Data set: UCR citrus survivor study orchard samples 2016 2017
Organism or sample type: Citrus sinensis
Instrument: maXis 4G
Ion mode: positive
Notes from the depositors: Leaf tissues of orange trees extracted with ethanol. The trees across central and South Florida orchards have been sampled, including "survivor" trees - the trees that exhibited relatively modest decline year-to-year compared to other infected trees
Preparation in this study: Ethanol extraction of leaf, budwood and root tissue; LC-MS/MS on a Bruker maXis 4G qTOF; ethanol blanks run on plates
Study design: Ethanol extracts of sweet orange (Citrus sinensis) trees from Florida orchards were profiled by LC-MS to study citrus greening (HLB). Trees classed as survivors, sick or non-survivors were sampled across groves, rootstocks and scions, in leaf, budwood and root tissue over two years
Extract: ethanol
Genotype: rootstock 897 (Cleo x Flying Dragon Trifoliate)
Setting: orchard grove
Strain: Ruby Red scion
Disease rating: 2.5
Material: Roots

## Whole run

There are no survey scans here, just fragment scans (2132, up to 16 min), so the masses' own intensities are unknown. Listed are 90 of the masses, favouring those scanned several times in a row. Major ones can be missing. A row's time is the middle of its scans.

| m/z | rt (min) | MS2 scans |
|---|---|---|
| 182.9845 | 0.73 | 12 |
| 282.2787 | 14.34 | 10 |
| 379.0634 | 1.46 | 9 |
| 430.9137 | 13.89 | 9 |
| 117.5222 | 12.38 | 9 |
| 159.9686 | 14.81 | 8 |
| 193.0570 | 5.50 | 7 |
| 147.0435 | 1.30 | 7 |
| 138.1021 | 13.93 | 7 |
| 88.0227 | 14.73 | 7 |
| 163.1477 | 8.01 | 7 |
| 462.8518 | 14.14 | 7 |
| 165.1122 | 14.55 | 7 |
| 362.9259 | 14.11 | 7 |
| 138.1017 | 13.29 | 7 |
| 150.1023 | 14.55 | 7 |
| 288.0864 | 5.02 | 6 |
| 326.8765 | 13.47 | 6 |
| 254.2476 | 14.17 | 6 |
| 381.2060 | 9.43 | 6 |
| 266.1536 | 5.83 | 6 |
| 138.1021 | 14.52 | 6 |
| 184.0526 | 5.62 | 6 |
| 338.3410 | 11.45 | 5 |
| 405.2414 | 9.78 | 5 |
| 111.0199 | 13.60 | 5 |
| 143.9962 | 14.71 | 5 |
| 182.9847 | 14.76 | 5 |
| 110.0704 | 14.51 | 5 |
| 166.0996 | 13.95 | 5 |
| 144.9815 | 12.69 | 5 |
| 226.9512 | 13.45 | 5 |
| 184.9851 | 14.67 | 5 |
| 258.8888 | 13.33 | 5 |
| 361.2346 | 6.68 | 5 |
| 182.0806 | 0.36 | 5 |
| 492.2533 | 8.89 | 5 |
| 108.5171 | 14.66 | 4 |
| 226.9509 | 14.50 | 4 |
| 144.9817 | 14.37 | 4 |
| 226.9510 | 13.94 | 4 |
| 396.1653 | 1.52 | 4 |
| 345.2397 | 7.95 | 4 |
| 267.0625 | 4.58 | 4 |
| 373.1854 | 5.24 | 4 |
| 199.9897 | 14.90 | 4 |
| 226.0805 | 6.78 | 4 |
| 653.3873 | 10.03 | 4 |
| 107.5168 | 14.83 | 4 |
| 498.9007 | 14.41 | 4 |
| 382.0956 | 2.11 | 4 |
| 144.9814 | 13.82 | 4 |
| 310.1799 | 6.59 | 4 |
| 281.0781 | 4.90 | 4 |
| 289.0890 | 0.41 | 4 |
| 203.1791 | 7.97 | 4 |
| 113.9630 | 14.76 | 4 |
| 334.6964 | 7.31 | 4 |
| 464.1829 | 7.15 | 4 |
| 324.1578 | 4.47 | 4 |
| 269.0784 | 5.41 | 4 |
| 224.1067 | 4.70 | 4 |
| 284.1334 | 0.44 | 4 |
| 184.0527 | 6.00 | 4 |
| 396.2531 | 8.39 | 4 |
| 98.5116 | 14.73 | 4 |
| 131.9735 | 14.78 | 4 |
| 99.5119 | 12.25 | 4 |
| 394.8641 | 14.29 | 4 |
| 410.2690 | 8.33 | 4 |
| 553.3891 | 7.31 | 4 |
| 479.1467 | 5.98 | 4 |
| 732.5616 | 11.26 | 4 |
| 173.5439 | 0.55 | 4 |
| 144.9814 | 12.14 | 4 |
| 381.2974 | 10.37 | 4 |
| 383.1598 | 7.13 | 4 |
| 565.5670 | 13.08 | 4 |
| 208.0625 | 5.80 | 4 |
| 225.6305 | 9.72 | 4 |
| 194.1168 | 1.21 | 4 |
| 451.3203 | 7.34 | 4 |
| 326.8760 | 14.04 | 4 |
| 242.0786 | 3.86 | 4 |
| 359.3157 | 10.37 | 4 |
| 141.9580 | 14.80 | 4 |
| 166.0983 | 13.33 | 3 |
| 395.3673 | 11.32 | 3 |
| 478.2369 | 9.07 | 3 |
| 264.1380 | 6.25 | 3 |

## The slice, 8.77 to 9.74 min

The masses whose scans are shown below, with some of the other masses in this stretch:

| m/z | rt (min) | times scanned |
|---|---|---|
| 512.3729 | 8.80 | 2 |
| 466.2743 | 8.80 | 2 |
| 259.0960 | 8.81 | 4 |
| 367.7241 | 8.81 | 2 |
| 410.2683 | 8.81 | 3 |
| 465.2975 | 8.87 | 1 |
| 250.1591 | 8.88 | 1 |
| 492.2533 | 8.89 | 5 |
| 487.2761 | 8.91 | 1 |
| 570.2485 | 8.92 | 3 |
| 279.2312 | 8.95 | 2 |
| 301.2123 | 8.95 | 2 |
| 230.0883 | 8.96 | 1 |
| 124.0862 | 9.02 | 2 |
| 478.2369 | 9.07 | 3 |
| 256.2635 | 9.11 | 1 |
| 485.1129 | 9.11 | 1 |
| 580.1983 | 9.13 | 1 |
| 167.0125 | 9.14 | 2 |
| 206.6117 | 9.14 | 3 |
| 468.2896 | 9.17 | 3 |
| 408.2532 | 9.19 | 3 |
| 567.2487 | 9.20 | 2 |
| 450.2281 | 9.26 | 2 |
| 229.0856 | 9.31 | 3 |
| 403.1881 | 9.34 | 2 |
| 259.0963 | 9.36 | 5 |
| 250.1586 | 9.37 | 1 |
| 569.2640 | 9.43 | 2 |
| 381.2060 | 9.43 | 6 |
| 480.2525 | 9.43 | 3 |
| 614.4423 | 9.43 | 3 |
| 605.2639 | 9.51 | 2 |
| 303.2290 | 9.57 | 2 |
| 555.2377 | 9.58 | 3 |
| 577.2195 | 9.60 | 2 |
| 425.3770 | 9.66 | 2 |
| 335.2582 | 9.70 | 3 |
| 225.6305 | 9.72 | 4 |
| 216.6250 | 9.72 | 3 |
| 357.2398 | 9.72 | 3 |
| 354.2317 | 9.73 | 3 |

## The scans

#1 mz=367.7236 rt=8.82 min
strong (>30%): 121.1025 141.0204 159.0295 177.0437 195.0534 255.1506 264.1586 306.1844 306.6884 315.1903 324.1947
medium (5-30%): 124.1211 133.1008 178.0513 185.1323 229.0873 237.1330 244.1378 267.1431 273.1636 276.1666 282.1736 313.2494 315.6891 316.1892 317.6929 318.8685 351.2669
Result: Small ions: 133.1008 C10H13+.

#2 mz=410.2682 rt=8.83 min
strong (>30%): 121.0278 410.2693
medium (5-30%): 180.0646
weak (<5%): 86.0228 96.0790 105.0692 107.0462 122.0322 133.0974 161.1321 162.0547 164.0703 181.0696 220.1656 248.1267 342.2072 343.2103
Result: Tentative composition C26H36NO3+. (p = 0.81).
Peak assignments: 121.0278 = C7H5O2+; 164.0703 = C9H10NO2+; 180.0646 = C9H10NO3+; 248.1267 = C14H18NO3+; 342.2072 = C21H28NO3+; 410.2693 = C26H36NO3+ precursor

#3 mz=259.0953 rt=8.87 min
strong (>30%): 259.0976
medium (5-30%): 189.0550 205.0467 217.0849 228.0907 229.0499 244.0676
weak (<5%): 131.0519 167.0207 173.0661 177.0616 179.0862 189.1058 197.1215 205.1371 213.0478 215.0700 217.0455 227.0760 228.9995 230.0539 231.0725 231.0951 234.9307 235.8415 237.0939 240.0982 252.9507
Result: Tentative composition C15H15O4+.

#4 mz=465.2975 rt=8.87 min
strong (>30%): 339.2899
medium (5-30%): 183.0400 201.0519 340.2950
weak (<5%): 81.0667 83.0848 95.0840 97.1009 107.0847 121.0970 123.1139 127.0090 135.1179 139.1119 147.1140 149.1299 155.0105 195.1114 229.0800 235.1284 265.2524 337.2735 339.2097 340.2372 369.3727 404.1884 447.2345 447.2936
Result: Ion C23H46O7P+, likely [M+H]+ of C23H45O7P; structure open. (p = 0.95).
Peak assignments: 95.0840 = C7H11+; 183.0400 = C5H12O5P+; 339.2899 = C21H39O3+
Ranked candidates for C23H45O7P [M+H]+: CCCCCCCCC=CCCCCCCCC(=O)OCC(O)COP(=O)(O)OCC: 0.48; CCCCCCCCC=CCCCCCCCC(=O)OCC(O)COP(=O)(OC)OC: 0.19; not listed: 0.33

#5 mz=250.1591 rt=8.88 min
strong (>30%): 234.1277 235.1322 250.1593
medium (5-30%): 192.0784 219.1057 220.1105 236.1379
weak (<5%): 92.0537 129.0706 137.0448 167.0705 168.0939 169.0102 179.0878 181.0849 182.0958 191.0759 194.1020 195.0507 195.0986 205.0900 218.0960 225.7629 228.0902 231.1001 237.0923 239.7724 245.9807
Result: Ion C18H20N+, likely [M+H]+ of C18H19N; structure open. A better scan would help confirm this. (p = 0.75).
Peak assignments: 182.0958 = C13H12N+; 192.0784 = C14H10N+; 220.1105 = C16H14N+; 234.1277 = C17H16N+; 250.1593 = C18H20N+ precursor

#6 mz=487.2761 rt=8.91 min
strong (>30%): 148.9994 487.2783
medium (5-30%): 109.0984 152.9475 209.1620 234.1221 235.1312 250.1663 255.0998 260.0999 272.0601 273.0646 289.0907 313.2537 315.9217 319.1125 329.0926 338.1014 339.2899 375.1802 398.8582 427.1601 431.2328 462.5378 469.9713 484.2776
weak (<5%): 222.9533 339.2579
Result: Comes out with scan 4, and the two masses fit one molecule, C23H45O7P, as [M+H]+ there and [M+Na]+ here. That would make the ion C23H45NaO7P+.

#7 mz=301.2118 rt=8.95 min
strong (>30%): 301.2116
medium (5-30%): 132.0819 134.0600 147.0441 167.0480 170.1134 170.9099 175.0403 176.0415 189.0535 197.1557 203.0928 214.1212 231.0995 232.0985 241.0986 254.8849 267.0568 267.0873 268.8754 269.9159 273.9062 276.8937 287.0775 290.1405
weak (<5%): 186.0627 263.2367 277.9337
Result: The ion is C18H30NaO2+. Another ion of the same compound would help confirm this.

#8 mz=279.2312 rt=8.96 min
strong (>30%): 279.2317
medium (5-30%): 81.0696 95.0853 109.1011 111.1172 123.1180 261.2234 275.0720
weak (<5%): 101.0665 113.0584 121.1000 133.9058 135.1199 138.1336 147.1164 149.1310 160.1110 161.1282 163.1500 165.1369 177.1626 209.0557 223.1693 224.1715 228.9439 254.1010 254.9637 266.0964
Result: The ion is C18H31O2+. (p = 0.99).
Peak assignments: 81.0696 = C6H9+; 95.0853 = C7H11+; 109.1011 = C8H13+; 111.1172 = C8H15+; 113.0584 = C6H9O2+; 121.1000 = C9H13+; 147.1164 = C11H15+; 149.1310 = C11H17+; 177.1626 = C13H21+; 223.1693 = C14H23O2+; 279.2317 = C18H31O2+ precursor

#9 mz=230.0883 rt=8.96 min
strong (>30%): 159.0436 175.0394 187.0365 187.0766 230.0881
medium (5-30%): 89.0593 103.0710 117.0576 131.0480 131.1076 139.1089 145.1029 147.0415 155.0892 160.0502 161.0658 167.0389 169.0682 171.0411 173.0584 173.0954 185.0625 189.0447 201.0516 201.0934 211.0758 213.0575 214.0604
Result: Tentative composition C14H13O3+. The selected precursor is its M+1 isotope peak. (p = 0.80)

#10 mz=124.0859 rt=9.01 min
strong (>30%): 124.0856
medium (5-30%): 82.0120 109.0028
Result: Tentative composition C6H10N3+. A better scan would help confirm this.

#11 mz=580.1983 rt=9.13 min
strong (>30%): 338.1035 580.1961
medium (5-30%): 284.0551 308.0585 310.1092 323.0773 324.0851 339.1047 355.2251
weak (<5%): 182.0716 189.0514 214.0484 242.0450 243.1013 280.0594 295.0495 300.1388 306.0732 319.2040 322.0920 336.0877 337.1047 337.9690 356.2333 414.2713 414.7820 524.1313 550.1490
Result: Ion C34H30NO8+, likely [M+H]+ of C34H29NO8; structure open. A better scan would help confirm this. (p = 0.75).
Peak assignments: 214.0484 = C12H8NO3+; 242.0450 = C13H8NO4+; 243.1013 = C15H15O3+; 280.0594 = C16H10NO4+; 284.0551 = C15H10NO5+; 300.1388 = C21H18NO+; 306.0732 = C18H12NO4+; 322.0920 = C15H16NO7+; 324.0851 = C18H14NO5+; 336.0877 = C19H14NO5+; 337.1047 = C20H17O5+; 338.1035 = C19H16NO5+; 524.1313 = C30H22NO8+; 550.1490 = C32H24NO8+; 580.1961 = C34H30NO8+ precursor

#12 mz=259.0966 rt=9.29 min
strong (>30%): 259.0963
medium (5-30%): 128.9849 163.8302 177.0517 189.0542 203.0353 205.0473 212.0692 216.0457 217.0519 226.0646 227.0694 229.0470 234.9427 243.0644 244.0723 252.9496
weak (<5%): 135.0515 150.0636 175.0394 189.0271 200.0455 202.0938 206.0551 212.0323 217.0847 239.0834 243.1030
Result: The ion is C15H15O4+. (p = 0.96).
Peak assignments: 175.0394 = C10H7O3+; 189.0542 = C11H9O3+; 205.0473 = C11H9O4+; 217.0847 = C13H13O3+; 227.0694 = C14H11O3+; 229.0470 = C13H9O4+; 243.0644 = C14H11O4+; 259.0963 = C15H15O4+ precursor

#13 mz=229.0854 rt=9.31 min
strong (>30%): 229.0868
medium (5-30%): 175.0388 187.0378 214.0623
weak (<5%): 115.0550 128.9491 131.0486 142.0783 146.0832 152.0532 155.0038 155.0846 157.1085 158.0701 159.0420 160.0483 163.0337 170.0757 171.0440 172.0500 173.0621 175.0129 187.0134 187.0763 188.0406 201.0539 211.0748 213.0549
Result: The ion is C14H13O3+. (p = 1.00).
Peak assignments: 115.0550 = C9H7+; 131.0486 = C9H7O+; 155.0846 = C12H11+; 159.0420 = C10H7O2+; 171.0440 = C11H7O2+; 175.0388 = C10H7O3+; 187.0378 = C11H7O3+; 201.0539 = C12H9O3+; 211.0748 = C14H11O2+; 213.0549 = C13H9O3+; 229.0868 = C14H13O3+ precursor

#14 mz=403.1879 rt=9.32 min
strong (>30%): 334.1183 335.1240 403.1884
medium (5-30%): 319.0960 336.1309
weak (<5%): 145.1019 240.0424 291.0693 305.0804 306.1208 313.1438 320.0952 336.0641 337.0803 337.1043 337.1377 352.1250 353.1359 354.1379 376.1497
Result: Ion C24H28NaO4+, likely [M+Na]+ of C24H28O4; structure open. (p = 0.98).
Peak assignments: 335.1240 = C19H20NaO4+; 403.1884 = C24H28NaO4+ precursor
Ranked candidates for C24H28O4 [M+Na]+: Ponfolin, C=CC(C)(C)Oc1c2c(c(C(C)(C)C=C)c3oc(=O)ccc13)OC(C)(C)C=C2: 0.26; Clausarin, C=CC(C)(C)c1cc2c(O)c3c(c(C(C)(C)C=C)c2oc1=O)OC(C)(C)C=C3: 0.04; not listed: 0.70

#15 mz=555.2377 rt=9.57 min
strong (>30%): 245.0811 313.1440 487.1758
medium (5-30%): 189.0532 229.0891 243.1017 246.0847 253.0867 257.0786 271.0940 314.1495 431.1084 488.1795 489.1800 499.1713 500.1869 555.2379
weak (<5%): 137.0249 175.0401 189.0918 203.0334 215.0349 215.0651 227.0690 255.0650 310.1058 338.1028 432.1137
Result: Ion C34H35O7+, likely [M+H]+ of C34H34O7; structure open. (p = 0.91).
Peak assignments: 189.0532 = C11H9O3+; 243.1017 = C15H15O3+; 245.0811 = C14H13O4+; 253.0867 = C16H13O3+; 257.0786 = C15H13O4+; 271.0940 = C16H15O4+; 313.1440 = C19H21O4+; 431.1084 = C25H19O7+; 487.1758 = C29H27O7+; 499.1713 = C30H27O7+; 555.2379 = C34H35O7+ precursor

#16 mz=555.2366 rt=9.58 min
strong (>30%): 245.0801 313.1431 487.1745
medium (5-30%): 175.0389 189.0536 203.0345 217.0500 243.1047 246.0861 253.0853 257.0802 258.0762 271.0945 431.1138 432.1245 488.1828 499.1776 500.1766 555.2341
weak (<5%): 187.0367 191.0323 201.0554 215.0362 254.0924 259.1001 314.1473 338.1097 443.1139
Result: Ion C34H35O7+, likely [M+H]+ of C34H34O7; structure open. (p = 0.91).
Peak assignments: 175.0389 = C10H7O3+; 189.0536 = C11H9O3+; 191.0323 = C10H7O4+; 203.0345 = C11H7O4+; 217.0500 = C12H9O4+; 245.0801 = C14H13O4+; 253.0853 = C16H13O3+; 257.0802 = C15H13O4+; 271.0945 = C16H15O4+; 313.1431 = C19H21O4+; 431.1138 = C25H19O7+; 487.1745 = C29H27O7+; 555.2341 = C34H35O7+ precursor

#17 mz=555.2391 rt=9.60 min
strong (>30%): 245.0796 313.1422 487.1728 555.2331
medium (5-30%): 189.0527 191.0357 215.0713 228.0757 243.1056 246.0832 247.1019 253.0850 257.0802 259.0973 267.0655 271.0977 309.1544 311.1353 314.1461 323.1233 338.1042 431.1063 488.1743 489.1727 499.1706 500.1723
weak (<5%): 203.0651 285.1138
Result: Ion C34H35O7+, likely [M+H]+ of C34H34O7; structure open. (p = 0.90).
Peak assignments: 189.0527 = C11H9O3+; 245.0796 = C14H13O4+; 253.0850 = C16H13O3+; 257.0802 = C15H13O4+; 259.0973 = C15H15O4+; 267.0655 = C16H11O4+; 313.1422 = C19H21O4+; 323.1233 = C20H19O4+; 487.1728 = C29H27O7+; 499.1706 = C30H27O7+; 555.2331 = C34H35O7+ precursor

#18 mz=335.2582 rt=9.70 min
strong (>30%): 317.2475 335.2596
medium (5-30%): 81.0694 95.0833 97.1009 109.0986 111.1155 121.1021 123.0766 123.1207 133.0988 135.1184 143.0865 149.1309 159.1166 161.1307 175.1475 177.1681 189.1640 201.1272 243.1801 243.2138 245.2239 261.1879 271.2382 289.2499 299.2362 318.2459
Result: The ion is C21H35O3+. (p = 0.99).
Peak assignments: 81.0694 = C6H9+; 97.1009 = C7H13+; 111.1155 = C8H15+; 149.1309 = C11H17+; 159.1166 = C12H15+; 161.1307 = C12H17+; 175.1475 = C13H19+; 189.1640 = C14H21+; 245.2239 = C18H29+; 271.2382 = C20H31+; 289.2499 = C20H33O+; 299.2362 = C21H31O+; 317.2475 = C21H33O2+; 335.2596 = C21H35O3+ precursor

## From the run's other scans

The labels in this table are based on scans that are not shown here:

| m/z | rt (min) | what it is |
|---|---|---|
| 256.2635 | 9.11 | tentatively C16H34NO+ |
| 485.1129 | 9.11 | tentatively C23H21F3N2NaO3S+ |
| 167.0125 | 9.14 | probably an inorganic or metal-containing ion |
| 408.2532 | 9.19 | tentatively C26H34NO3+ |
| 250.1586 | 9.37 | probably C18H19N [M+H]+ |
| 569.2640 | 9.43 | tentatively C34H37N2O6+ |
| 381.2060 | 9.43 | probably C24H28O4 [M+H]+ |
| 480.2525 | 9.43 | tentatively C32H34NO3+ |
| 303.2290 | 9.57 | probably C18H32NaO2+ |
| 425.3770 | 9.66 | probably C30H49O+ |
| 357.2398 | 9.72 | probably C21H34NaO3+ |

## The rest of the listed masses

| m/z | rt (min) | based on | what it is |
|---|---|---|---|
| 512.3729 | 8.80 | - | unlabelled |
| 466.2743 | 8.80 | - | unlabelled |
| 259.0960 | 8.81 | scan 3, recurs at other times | tentatively C15H15O4+ (perhaps background, or a peak's tail) |
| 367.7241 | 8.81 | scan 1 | unlabelled |
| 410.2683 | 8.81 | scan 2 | tentatively C26H36NO3+ |
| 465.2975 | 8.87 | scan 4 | probably C23H45O7P [M+H]+ |
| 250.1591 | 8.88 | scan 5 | probably C18H19N [M+H]+ |
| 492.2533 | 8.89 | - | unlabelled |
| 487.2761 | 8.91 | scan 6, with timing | probably [M+Na]+ of the molecule that gives 465.2975 (C23H45O7P) |
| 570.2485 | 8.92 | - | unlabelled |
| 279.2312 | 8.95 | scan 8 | C18H31O2+ |
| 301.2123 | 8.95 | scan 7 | probably C18H30NaO2+ |
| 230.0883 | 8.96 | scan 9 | perhaps an isotope peak of C14H13O3+ |
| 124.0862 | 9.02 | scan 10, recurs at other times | tentatively C6H10N3+ (perhaps background, or a peak's tail) |
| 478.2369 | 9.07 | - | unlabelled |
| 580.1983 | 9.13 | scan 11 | probably C34H29NO8 [M+H]+ |
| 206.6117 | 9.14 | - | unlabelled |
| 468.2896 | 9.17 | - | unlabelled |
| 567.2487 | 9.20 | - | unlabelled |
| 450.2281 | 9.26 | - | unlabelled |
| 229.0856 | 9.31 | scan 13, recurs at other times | C14H13O3+ (perhaps background, or a peak's tail) |
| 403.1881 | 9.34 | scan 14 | probably C24H28O4 [M+Na]+ |
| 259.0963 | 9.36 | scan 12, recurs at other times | C15H15O4+ (perhaps background, or a peak's tail) |
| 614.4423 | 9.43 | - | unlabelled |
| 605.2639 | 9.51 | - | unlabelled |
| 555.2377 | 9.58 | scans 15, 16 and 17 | probably C34H34O7 [M+H]+ |
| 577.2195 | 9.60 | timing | probably [M+Na]+ of the molecule that gives 555.2377 (C34H34O7) |
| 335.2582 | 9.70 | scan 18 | C21H35O3+ |
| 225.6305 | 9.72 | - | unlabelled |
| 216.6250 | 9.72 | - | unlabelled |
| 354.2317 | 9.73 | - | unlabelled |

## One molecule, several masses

- At 8.87 min, 2 masses probably come from one molecule, C23H45O7P: 465.2975 [M+H]+ and 487.2761 [M+Na]+.
- At 9.58 min, 2 masses probably come from one molecule, C34H34O7: 555.2377 [M+H]+ and 577.2195 [M+Na]+.